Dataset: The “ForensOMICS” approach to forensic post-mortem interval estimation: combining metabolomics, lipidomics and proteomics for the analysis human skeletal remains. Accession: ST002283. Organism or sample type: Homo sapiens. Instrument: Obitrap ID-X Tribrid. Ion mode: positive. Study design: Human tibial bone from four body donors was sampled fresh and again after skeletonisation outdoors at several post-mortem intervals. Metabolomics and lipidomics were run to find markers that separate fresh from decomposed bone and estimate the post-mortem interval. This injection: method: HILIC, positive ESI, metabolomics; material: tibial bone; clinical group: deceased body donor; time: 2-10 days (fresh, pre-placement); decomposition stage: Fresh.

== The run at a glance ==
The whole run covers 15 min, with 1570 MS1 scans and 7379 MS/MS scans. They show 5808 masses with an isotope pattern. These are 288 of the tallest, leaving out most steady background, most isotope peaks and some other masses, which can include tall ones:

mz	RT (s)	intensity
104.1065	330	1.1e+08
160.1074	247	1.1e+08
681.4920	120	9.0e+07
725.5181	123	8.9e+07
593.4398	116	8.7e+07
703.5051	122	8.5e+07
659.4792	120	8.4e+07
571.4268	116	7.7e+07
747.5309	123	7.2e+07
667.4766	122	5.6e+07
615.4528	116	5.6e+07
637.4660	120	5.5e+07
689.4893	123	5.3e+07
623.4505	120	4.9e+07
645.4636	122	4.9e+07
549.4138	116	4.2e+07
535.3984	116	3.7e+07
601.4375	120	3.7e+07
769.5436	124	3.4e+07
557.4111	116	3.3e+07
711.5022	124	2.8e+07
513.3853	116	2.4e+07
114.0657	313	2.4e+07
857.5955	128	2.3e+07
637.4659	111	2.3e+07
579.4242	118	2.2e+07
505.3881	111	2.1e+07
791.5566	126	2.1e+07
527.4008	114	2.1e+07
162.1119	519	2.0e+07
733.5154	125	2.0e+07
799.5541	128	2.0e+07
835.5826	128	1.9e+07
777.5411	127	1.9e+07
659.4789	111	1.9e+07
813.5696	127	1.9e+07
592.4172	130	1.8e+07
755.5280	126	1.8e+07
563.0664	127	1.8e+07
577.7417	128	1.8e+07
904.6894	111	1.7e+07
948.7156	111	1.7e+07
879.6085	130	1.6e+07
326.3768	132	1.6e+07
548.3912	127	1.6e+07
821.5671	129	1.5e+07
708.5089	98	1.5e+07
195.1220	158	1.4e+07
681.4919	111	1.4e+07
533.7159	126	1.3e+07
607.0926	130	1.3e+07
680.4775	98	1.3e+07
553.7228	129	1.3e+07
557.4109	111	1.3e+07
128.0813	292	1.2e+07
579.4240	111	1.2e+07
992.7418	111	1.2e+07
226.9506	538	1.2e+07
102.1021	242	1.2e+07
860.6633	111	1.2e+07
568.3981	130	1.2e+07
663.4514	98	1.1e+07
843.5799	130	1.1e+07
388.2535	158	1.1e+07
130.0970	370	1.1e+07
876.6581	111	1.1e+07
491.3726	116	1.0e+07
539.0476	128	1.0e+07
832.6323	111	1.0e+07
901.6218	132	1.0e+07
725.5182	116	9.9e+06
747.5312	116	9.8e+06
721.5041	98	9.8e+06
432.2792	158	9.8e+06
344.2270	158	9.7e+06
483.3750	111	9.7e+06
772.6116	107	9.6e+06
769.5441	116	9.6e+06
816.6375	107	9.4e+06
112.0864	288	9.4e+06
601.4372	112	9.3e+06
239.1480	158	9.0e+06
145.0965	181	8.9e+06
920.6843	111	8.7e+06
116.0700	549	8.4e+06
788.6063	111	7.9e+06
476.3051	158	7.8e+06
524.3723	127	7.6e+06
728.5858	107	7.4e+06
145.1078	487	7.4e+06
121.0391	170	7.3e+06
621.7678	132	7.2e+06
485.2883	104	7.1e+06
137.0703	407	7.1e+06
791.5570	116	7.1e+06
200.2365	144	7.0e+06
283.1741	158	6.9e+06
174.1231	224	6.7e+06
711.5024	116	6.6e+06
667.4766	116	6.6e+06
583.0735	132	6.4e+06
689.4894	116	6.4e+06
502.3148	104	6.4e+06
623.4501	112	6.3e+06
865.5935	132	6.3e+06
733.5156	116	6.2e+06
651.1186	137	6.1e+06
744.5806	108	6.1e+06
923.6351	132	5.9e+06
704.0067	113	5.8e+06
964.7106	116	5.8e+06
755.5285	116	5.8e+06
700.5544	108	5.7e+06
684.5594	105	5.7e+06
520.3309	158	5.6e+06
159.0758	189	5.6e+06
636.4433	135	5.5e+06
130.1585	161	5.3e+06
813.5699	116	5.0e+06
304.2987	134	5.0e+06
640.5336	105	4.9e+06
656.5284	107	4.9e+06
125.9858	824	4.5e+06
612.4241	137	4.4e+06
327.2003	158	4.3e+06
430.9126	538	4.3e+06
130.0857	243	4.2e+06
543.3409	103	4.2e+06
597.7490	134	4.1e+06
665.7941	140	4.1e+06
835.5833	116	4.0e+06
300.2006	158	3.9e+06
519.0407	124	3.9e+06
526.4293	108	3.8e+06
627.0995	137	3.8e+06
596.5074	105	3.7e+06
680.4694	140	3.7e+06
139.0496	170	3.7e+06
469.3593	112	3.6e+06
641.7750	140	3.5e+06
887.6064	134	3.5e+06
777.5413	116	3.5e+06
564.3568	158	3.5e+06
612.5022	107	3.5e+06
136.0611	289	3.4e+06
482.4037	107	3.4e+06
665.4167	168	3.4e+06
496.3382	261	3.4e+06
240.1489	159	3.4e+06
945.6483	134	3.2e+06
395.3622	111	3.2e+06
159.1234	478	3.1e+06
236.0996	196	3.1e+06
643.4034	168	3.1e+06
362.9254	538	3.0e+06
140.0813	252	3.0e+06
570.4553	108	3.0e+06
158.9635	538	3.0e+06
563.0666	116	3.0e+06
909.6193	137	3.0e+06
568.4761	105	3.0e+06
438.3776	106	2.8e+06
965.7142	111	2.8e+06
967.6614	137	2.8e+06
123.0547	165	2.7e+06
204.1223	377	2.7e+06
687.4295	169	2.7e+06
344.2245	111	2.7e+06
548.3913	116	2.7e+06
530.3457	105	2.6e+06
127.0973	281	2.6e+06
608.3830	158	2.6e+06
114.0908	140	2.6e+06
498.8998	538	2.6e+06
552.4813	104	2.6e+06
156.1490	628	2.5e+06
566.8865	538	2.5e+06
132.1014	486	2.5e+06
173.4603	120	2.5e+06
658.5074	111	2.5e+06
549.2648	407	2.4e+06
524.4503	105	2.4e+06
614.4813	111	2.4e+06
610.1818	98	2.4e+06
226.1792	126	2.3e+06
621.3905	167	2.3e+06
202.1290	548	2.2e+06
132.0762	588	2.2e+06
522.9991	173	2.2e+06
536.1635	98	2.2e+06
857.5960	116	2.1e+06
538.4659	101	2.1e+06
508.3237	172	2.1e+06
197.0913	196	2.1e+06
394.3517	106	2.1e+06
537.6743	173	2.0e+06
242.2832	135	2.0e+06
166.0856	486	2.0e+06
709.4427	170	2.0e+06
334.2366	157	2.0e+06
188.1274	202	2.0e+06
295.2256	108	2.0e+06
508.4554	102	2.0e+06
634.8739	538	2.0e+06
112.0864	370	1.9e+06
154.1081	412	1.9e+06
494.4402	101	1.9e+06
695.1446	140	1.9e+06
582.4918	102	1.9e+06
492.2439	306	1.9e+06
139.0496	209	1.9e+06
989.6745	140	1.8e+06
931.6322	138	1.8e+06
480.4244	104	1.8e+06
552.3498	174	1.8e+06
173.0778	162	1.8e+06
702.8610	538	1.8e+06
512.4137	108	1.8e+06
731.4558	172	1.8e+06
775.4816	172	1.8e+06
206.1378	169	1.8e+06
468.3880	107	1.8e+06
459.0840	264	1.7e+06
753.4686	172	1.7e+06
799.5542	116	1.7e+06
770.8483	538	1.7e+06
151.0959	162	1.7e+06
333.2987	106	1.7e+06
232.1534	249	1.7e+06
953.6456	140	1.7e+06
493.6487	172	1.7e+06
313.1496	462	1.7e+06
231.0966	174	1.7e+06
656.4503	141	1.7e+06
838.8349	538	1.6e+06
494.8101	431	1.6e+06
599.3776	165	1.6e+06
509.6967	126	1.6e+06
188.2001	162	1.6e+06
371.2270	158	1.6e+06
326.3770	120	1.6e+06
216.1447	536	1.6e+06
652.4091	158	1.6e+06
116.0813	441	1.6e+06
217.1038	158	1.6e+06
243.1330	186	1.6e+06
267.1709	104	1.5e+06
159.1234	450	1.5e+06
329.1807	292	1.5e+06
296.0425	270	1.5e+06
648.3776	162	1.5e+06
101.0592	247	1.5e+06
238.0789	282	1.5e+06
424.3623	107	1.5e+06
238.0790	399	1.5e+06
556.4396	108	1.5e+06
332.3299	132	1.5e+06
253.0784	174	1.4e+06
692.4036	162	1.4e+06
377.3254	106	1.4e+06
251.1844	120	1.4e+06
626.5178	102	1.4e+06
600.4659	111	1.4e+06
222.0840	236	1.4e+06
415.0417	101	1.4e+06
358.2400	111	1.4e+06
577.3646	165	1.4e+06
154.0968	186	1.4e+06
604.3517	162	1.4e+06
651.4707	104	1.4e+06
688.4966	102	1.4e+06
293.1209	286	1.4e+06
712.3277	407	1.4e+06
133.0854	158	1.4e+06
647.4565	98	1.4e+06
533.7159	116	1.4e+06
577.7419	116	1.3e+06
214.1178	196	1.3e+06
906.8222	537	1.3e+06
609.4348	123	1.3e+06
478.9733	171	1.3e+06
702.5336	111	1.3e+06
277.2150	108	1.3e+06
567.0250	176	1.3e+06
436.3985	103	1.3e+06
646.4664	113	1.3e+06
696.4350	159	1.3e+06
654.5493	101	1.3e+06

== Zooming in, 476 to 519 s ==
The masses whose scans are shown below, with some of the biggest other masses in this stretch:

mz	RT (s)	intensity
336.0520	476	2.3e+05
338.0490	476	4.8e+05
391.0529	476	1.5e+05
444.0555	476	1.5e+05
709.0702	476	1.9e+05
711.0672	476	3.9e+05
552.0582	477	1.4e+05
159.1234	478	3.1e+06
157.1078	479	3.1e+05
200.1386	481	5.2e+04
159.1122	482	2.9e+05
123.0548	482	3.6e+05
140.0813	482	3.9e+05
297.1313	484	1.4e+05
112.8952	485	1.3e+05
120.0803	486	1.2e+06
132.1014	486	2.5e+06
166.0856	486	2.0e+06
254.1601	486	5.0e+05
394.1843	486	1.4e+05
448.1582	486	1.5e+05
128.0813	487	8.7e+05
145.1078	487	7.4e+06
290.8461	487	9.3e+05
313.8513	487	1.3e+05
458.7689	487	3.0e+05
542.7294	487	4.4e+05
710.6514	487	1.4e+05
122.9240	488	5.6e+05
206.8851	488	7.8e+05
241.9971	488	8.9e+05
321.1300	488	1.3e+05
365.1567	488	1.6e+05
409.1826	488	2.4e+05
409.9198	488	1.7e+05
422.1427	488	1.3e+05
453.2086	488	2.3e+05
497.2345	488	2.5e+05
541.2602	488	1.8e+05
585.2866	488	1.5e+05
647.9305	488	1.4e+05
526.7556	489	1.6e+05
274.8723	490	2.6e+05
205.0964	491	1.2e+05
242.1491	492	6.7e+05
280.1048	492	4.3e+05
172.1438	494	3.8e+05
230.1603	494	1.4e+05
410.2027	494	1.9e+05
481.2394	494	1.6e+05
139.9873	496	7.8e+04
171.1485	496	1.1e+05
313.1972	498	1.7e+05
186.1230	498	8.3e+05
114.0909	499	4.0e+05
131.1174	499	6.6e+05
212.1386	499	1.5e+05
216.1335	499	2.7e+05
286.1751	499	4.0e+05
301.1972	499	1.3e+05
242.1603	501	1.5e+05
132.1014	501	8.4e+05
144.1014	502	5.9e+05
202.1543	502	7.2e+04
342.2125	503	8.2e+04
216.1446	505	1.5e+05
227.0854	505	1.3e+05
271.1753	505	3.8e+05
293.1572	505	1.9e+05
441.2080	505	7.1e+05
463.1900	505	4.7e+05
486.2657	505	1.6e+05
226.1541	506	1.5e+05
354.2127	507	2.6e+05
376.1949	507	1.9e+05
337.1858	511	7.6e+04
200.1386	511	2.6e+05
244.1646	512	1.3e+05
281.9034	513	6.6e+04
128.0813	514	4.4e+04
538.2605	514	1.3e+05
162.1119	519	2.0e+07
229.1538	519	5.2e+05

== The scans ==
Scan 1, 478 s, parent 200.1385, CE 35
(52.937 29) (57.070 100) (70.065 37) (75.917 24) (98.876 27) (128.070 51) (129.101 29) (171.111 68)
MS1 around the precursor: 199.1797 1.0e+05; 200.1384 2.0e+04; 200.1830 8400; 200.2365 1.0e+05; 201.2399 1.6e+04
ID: Ion formula probably C9H18N3O2+. The spectrum may be mixed.

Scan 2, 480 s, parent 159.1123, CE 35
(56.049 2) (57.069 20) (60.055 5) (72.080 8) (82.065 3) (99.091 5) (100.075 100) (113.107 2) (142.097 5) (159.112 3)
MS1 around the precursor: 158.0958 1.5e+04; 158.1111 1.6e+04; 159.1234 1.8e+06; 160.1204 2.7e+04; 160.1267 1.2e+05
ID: Fragments: 100.075 C5H10NO+, 99.091 C5H11N2+, 72.080 C4H10N+, 57.069 C4H9+. Ion C7H15N2O2+, likely [M+H]+ of C7H14N2O2; structure open.

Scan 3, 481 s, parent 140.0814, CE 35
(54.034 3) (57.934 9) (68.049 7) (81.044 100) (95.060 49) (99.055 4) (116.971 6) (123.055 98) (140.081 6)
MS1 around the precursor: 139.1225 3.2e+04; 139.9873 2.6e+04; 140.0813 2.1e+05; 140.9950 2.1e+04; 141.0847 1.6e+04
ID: The ion is C6H10N3O+.

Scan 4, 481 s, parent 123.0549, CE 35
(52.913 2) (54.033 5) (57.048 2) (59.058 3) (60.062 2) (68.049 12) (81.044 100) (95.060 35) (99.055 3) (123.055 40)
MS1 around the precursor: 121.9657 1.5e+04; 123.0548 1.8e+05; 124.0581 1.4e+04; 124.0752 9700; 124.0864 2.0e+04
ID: Elutes with scan 3, whose fragments include this mass, so it may be a piece formed before the scan. Going by this scan only: Assigned ions: 95.060 C5H7N2+, 81.044 C4H5N2+. The ion is C6H7N2O+. Class: Azoles.

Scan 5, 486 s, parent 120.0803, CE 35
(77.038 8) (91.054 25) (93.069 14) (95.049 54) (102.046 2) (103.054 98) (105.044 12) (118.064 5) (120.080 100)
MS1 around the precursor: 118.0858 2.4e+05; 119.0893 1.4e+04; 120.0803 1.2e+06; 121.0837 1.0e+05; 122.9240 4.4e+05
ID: The ion is C8H10N+. May be an in-source fragment.

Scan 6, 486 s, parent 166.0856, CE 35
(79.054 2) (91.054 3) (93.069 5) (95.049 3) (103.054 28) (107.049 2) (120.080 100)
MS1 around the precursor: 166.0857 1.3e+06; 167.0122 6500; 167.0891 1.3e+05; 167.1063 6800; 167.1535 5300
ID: The precursor loses CH2O2 (formic acid (or H2O + CO)) to 120.080. Diagnostic: 120.080 phenylalanine immonium. Level 2: Phenylalanine | C9H11NO2 | [M+H]+ | NC(Cc1ccccc1)C(=O)O. Class: Organic acids and derivatives > Carboxylic acids and derivatives.

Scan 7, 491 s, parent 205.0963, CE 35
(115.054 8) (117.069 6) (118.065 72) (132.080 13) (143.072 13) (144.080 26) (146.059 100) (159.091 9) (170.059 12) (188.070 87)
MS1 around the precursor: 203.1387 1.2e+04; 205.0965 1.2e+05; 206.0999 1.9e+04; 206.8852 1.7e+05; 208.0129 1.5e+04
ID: Neutral formula C11H12N2O2 ([M+H]+); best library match Tryptophan, SMILES NC(Cc1c[nH]c2ccccc12)C(=O)O. Class: Organoheterocyclic compounds / Indoles and derivatives.

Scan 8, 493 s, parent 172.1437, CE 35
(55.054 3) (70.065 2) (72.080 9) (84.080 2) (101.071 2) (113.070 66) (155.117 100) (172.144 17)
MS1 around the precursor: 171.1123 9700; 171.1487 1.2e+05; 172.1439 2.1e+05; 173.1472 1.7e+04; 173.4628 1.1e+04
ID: Ion C8H18N3O+, likely [M+H]+ of C8H17N3O; structure open.

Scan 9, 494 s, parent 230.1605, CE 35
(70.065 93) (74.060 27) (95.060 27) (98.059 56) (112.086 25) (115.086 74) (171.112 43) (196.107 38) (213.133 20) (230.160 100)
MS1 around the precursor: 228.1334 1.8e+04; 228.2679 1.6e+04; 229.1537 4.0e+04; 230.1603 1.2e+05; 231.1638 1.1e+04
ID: Ion C9H20N5O2+, likely [M+H]+ of C9H19N5O2; structure open. Class: Carboxylic acids and derivatives.
Candidates for C9H19N5O2 [M+H]+, with the chance of each: 2-amino-5-(diaminomethylideneamino)-N-propanoylpentanamide, CCC(=O)NC(=O)C(N)CCCN=C(N)N 30%; CCC(=O)NC(CCCN=C(N)N)C(N)=O (in silico) 7%; CC(=O)CNC(=O)C(N)CCCN=C(N)N 3%; something else 60%

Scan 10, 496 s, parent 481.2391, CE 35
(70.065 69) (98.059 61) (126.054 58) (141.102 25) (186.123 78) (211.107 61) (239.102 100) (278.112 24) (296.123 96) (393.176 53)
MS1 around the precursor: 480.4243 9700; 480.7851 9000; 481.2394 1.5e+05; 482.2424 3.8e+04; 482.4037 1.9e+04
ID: Fragment formulas: 296.123 C13H18N3O5+, 211.107 C10H15N2O3+, 186.123 C8H16N3O2+, 126.054 C6H8NO2+, 98.059 C5H8NO+, 70.065 C4H8N+. Ion C21H33N6O7+, likely [M+H]+ of C21H32N6O7; structure open.
Candidates for C21H32N6O7 [M+H]+, with the chance of each: CC(NC(=O)C1CCCN1C(=O)CNC(=O)C1CC(O)CN1C(=O)C1CCCN1C=O)C(N)=O (in silico) 22%; something else 78%

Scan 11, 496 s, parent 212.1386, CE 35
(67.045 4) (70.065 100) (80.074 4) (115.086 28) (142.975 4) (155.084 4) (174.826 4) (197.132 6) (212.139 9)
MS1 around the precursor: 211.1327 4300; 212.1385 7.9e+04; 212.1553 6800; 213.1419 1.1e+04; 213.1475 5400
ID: Ion C10H18N3O2+, likely [M+H]+ of C10H17N3O2; structure open. Class: Carboxylic acids and derivatives.

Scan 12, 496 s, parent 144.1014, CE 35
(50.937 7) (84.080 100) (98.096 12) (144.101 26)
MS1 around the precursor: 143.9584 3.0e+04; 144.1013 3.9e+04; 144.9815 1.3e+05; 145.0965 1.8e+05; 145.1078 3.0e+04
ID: Assigned product ions: 98.096 C6H12N+, 84.080 C5H10N+. The ion is C7H14NO2+.

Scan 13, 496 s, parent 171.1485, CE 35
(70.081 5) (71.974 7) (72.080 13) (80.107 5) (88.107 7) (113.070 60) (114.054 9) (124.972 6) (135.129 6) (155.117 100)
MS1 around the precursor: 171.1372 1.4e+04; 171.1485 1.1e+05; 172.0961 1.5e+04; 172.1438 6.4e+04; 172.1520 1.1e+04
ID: Fragment formulas: 155.117 C8H15N2O+, 113.070 C5H9N2O+, 72.080 C4H10N+. The ion is C9H19N2O+.

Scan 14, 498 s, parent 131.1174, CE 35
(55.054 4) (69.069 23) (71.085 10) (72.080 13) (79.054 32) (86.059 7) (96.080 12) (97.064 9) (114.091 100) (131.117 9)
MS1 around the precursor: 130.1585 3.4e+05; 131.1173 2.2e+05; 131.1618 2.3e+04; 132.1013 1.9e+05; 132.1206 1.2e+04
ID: Losses from the precursor: NH3 to 114.091, H2O + NH3 to 96.080. Tentatively epsilon-aminocaproamide, NCCCCCC(N)=O (C6H14N2O, [M+H]+).
Candidates for C6H14N2O [M+H]+, with the chance of each: epsilon-aminocaproamide, NCCCCCC(N)=O 56%; something else 44%

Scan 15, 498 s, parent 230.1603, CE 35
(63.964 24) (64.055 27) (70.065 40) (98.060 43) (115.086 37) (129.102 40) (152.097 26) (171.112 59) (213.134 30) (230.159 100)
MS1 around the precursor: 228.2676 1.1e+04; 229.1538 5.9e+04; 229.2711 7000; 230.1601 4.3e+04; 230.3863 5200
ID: Ion formula probably C9H20N5O2+. Class: Carboxylic acids and derivatives.
Candidates for C9H19N5O2 [M+H]+, with the chance of each: nicaeensin, CC(=O)N(C)CCCCNC(=O)NC(=N)N 20%; 2-amino-5-(diaminomethylideneamino)-N-propanoylpentanamide, CCC(=O)NC(=O)C(N)CCCN=C(N)N 3%; something else 77%

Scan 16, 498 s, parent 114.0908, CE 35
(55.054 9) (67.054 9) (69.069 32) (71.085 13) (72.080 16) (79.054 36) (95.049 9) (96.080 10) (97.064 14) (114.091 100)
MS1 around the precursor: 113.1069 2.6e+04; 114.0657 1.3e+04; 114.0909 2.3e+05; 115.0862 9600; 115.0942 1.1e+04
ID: Comes out with scan 14, and together they fit one molecule, C6H14N2O, as [M+H]+ there and [M+H-NH3]+ here. The ion is then C6H12NO+.

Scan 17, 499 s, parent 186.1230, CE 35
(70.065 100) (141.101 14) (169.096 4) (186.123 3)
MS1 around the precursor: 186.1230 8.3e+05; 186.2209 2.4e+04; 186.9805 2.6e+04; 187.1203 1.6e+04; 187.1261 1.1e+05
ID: Ion C8H16N3O2+, likely [M+H]+ of C8H15N3O2; structure open. Class: Carboxylic acids and derivatives.
Candidates for C8H15N3O2 [M+H]+, with the chance of each: N-[(2S)-1-amino-1-oxopropan-2-yl]pyrrolidine-2-carboxamide, CC(NC(=O)C1CCCN1)C(N)=O 32%; something else 68%

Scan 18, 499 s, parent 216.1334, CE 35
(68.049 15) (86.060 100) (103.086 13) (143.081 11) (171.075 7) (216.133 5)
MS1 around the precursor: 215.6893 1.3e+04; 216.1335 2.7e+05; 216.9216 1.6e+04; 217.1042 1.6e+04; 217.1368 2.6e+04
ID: Fragments: 143.081 C6H11N2O2+, 103.086 C4H11N2O+, 86.060 C4H8NO+, 68.049 C4H6N+. Ion C9H18N3O3+, likely [M+H]+ of C9H17N3O3; structure open. Class: Carboxylic acids and derivatives.
Candidates for C9H17N3O3 [M+H]+, with the chance of each: CCNC(=O)CNC(=O)C1CC(O)CN1 43%; CN(C)C(=O)CNC(=O)C1CC(O)CN1 36%; something else 21%

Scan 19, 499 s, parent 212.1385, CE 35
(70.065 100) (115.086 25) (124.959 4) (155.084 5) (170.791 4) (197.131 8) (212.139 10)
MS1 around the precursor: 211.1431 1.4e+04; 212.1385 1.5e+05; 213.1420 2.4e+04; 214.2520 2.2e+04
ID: Assigned ions: 115.086 C5H11N2O+, 70.065 C4H8N+. Ion C10H18N3O2+, likely [M+H]+ of C10H17N3O2; structure open. Class: Carboxylic acids and derivatives.

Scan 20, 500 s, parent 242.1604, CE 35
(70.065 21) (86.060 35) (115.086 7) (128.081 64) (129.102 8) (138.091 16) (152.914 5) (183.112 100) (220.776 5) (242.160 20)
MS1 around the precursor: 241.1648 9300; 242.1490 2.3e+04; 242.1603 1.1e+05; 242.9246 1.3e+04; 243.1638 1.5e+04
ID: Fragments: 183.112 C9H15N2O2+, 128.081 C5H10N3O+, 86.060 C4H8NO+, 70.065 C4H8N+. Ion C10H20N5O2+, likely [M+H]+ of C10H19N5O2; structure open. Class: Carboxylic acids and derivatives.
Candidates for C10H19N5O2 [M+H]+, with the chance of each: NC(=O)C1CCCN1C(=O)CCCN=C(N)N (in silico) 15%; NC(N)=NCCCC(=O)NC(=O)C1CCCN1 (in silico) 4%; NC(N)=NCCCC(=O)NC1CCCNC1=O (in silico) 3%; something else 78%

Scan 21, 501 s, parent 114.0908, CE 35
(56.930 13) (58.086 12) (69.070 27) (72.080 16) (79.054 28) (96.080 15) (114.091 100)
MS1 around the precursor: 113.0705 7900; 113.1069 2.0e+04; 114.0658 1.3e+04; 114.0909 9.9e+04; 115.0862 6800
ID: Appears at about the same time as scan 14, and together they fit one molecule, C6H14N2O, as [M+H]+ there and [M+H-NH3]+ here. The ion is then C6H12NO+.

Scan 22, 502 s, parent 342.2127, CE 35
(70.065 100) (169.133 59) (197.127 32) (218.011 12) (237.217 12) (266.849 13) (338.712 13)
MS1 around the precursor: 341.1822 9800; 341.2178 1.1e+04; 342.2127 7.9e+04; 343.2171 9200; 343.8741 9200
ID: Fragments: 197.127 C10H17N2O2+, 169.133 C9H17N2O+, 70.065 C4H8N+. Ion C15H28N5O4+, likely [M+H]+ of C15H27N5O4; structure open. Class: Polypeptides.
Candidates for C15H27N5O4 [M+H]+, with the chance of each: CC(NC(=O)CNC(=O)C(NC(=O)C1CCCN1)C(C)C)C(N)=O (in silico) 14%; something else 86%

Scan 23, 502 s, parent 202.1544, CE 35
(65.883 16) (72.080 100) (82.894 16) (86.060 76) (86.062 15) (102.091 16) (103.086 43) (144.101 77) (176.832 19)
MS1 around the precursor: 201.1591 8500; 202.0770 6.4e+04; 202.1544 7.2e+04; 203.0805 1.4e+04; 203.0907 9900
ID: The ion is C9H20N3O2+. Class: Carboxylic acids and derivatives.

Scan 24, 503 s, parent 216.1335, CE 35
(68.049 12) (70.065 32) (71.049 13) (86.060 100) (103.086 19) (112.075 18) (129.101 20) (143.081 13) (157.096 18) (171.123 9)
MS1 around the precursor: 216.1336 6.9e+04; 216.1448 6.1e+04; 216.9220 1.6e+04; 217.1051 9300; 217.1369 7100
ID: Peaks explained: 157.096 C7H13N2O2+, 129.101 C6H13N2O+, 112.075 C6H10NO+, 103.086 C4H11N2O+, 86.060 C4H8NO+, 70.065 C4H8N+. Ion C9H18N3O3+, likely [M+H]+ of C9H17N3O3; structure open. Class: Carboxylic acids and derivatives.
Candidates for C9H17N3O3 [M+H]+, with the chance of each: CCNC(=O)CNC(=O)C1CC(O)CN1 43%; CN(C)C(=O)CNC(=O)C1CC(O)CN1 36%; something else 21%

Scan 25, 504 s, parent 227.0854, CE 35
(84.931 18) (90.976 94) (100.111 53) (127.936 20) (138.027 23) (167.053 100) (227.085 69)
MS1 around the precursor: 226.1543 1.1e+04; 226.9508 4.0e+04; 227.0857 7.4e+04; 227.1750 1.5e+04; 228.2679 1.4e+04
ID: Reads as siloxane background ion. This scan alone may not settle the call.

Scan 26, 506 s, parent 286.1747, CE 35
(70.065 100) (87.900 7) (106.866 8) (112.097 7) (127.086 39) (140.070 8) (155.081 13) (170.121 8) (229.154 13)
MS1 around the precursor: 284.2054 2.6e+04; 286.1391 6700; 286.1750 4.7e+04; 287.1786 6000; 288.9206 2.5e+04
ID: Assigned product ions: 229.154 C11H21N2O3+, 155.081 C7H11N2O2+, 127.086 C6H11N2O+, 70.065 C4H8N+. Ion C13H24N3O4+, likely [M+H]+ of C13H23N3O4; structure open. Class: Polypeptides.

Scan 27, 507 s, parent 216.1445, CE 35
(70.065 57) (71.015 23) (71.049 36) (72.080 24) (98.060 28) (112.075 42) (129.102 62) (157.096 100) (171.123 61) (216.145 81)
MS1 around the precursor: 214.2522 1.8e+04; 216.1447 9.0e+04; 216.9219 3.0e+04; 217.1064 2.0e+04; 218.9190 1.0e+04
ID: Ion C8H18N5O2+, likely [M+H]+ of C8H17N5O2; structure open. Class: Carboxylic acids and derivatives.
Candidates for C8H17N5O2 [M+H]+, with the chance of each: CNC(=O)C(CCCNC(=N)N)NC=O (in silico) 12%; 2-acetamido-5-(diaminomethylideneamino)pentanamide, CC(=O)NC(CCCN=C(N)N)C(N)=O 11%; something else 77%

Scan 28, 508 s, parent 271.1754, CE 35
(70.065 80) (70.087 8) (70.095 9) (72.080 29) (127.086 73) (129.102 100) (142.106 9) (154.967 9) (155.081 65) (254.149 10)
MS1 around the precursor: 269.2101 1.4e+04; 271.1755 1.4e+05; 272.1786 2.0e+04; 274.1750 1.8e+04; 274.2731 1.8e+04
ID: Fragments: 254.149 C12H20N3O3+, 155.081 C7H11N2O2+, 129.102 C6H13N2O+, 127.086 C6H11N2O+, 72.080 C4H10N+, 70.065 C4H8N+. Ion C12H23N4O3+, likely [M+H]+ of C12H22N4O3; structure open.
Candidates for C12H22N4O3 [M+H]+, with the chance of each: CC(C)C(NC(=O)CNC(=O)C1CCCN1)C(N)=O (in silico) 9%; CC(C)C(NC(=O)C1CCCN1C(=O)CN)C(N)=O (in silico) 6%; something else 85%

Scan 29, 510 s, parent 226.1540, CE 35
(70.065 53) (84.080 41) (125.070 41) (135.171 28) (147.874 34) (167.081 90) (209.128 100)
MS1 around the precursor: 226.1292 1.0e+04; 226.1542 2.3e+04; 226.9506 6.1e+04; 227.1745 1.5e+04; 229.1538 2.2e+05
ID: The ion is C11H20N3O2+.

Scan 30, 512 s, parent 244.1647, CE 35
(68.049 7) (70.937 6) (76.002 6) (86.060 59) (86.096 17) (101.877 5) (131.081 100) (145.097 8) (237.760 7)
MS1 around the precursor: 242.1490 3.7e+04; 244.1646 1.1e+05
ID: Ion C11H22N3O3+, likely [M+H]+ of C11H21N3O3; structure open. Class: Carboxylic acids and derivatives.
Candidates for C11H21N3O3 [M+H]+, with the chance of each: CCC(C)C(N)C(=O)N1CC(O)CC1C(N)=O 7%; CC(C)CC(N)C(=O)N1CC(O)CC1C(N)=O (in silico) 3%; something else 90%

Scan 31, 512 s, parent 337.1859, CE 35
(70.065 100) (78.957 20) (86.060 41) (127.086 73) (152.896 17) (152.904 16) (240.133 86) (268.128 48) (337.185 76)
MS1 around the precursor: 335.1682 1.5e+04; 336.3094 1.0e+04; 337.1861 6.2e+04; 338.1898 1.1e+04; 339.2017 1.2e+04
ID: Assigned ions: 268.128 C12H18N3O4+, 240.133 C11H18N3O3+, 127.086 C6H11N2O+, 70.065 C4H8N+. Ion C16H25N4O4+, likely [M+H]+ of C16H24N4O4; structure open. Class: Carboxylic acids and derivatives.

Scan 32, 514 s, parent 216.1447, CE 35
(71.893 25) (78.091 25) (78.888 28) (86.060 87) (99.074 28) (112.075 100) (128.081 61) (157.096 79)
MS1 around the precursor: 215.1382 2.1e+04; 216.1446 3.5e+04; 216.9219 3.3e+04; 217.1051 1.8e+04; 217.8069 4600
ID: Ion C8H18N5O2+, likely [M+H]+ of C8H17N5O2; structure open. Class: Carboxylic acids and derivatives.
Candidates for C8H17N5O2 [M+H]+, with the chance of each: CC(NC(=O)CCCN=C(N)N)C(N)=O (in silico) 22%; something else 78%

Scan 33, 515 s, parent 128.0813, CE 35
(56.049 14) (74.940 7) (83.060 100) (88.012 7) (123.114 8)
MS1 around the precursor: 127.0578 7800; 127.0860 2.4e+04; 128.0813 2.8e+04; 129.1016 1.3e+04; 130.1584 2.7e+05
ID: Fragments: 83.060 C4H7N2+, 56.049 C3H6N+. The ion is C5H10N3O+. May be an in-source fragment.

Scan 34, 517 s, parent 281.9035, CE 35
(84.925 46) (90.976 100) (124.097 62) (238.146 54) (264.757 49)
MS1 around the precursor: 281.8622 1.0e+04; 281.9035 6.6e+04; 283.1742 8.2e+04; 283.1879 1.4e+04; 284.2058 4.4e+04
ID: Reads as inorganic or metal-containing ion.

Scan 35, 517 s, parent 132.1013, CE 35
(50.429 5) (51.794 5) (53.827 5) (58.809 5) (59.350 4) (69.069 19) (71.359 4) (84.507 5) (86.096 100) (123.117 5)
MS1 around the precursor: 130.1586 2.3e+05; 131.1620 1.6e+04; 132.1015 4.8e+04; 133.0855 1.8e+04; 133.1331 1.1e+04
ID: Losses from the precursor: CH2O2 to 86.096. Fragments: 86.096 C5H12N+, 69.069 C5H9+. Ion C6H14NO2+, likely [M+H]+ of C6H13NO2; structure open. Class: Carboxylic acids and derivatives.
Candidates for C6H13NO2 [M+H]+, with the chance of each: Isoleucine, CCC(C)C(N)C(=O)O 21%; Leucine, CC(C)CC(N)C(=O)O 13%; 2-hydroxy-3-methylpentanamide, CCC(C)C(O)C(N)=O 6%; something else 60%

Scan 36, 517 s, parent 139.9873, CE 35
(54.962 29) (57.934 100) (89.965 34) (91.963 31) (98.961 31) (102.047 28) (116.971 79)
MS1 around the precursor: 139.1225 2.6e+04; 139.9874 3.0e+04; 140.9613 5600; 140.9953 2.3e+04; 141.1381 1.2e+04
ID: Reads as inorganic or metal-containing ion.

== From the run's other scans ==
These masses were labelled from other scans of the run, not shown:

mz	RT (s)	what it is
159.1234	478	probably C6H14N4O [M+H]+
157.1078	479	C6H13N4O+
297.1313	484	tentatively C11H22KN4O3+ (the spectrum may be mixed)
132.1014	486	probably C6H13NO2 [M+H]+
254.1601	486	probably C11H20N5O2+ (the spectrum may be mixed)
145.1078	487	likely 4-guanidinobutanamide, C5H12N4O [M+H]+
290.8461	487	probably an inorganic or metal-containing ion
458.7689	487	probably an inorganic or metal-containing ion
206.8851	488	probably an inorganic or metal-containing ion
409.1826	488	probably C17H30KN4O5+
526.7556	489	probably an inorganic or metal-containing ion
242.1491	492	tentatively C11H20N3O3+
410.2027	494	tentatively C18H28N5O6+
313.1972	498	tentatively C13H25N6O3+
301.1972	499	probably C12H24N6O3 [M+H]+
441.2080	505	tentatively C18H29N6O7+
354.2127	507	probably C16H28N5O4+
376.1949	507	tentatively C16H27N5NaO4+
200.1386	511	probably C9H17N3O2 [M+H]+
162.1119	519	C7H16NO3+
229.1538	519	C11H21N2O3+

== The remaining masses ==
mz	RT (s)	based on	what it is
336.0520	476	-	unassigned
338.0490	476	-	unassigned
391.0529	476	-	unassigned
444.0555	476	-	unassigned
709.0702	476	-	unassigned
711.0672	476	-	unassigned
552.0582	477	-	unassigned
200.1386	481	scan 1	tentatively C9H18N3O2+ (the spectrum may be mixed)
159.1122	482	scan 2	probably C7H14N2O2 [M+H]+
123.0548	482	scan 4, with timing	C6H7N2O+, probably an in-source fragment of the molecule that gives 140.0813 (C6H10N3O+)
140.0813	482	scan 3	C6H10N3O+
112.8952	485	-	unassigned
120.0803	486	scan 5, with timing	C8H10N+, probably an in-source fragment of the molecule that gives 166.0856 (putatively Phenylalanine)
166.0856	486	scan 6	putatively Phenylalanine, C9H11NO2 [M+H]+
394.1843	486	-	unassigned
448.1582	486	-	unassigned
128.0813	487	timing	probably [M+H-NH3]+ of the molecule that gives 145.1078 (likely 4-guanidinobutanamide)
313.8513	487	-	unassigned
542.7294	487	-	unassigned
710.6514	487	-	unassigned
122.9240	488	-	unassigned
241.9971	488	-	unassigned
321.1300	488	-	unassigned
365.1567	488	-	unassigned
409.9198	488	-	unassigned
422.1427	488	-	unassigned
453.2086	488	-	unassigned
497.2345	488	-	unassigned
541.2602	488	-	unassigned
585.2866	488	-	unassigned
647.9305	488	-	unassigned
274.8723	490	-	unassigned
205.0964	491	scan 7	putatively Tryptophan, C11H12N2O2 [M+H]+
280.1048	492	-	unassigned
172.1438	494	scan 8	probably C8H17N3O [M+H]+
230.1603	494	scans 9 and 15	probably C9H19N5O2 [M+H]+
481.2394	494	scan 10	probably C21H32N6O7 [M+H]+
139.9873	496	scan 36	probably an inorganic or metal-containing ion
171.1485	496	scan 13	C9H19N2O+
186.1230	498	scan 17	probably C8H15N3O2 [M+H]+
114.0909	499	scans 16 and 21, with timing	probably [M+H-NH3]+ of the molecule that gives 131.1174 (tentatively epsilon-aminocaproamide)
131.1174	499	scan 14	tentatively epsilon-aminocaproamide, C6H14N2O [M+H]+
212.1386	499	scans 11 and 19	probably C10H17N3O2 [M+H]+
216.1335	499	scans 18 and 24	probably C9H17N3O3 [M+H]+
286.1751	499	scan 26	probably C13H23N3O4 [M+H]+
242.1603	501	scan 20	probably C10H19N5O2 [M+H]+
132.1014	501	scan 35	probably C6H13NO2 [M+H]+
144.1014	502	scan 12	C7H14NO2+
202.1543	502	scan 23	C9H20N3O2+
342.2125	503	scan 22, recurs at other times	probably C15H27N5O4 [M+H]+ (perhaps background, or a peak's tail)
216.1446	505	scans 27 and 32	probably C8H17N5O2 [M+H]+
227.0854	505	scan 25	probably a siloxane background ion
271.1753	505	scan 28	probably C12H22N4O3 [M+H]+
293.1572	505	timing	probably [M+Na]+ of the molecule that gives 271.1753 (C12H22N4O3)
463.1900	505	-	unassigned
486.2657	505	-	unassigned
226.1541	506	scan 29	C11H20N3O2+
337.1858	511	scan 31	probably C16H24N4O4 [M+H]+
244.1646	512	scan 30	probably C11H21N3O3 [M+H]+
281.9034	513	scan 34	probably an inorganic or metal-containing ion
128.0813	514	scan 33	C5H10N3O+
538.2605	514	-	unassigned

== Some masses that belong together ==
- At 486 s, 2 masses probably come from one molecule, putatively Phenylalanine (C9H11NO2): 166.0856 [M+H]+ and 120.0803 fragment.
- At 487 s, 2 masses probably come from one molecule, likely 4-guanidinobutanamide (C5H12N4O): 145.1078 [M+H]+ and 128.0813 [M+H-NH3]+.
- At 499 s, 2 masses probably come from one molecule, tentatively epsilon-aminocaproamide (C6H14N2O): 131.1174 [M+H]+ and 114.0909 [M+H-NH3]+.
- At 505 s, 2 masses probably come from one molecule, C12H22N4O3: 271.1753 [M+H]+ and 293.1572 [M+Na]+.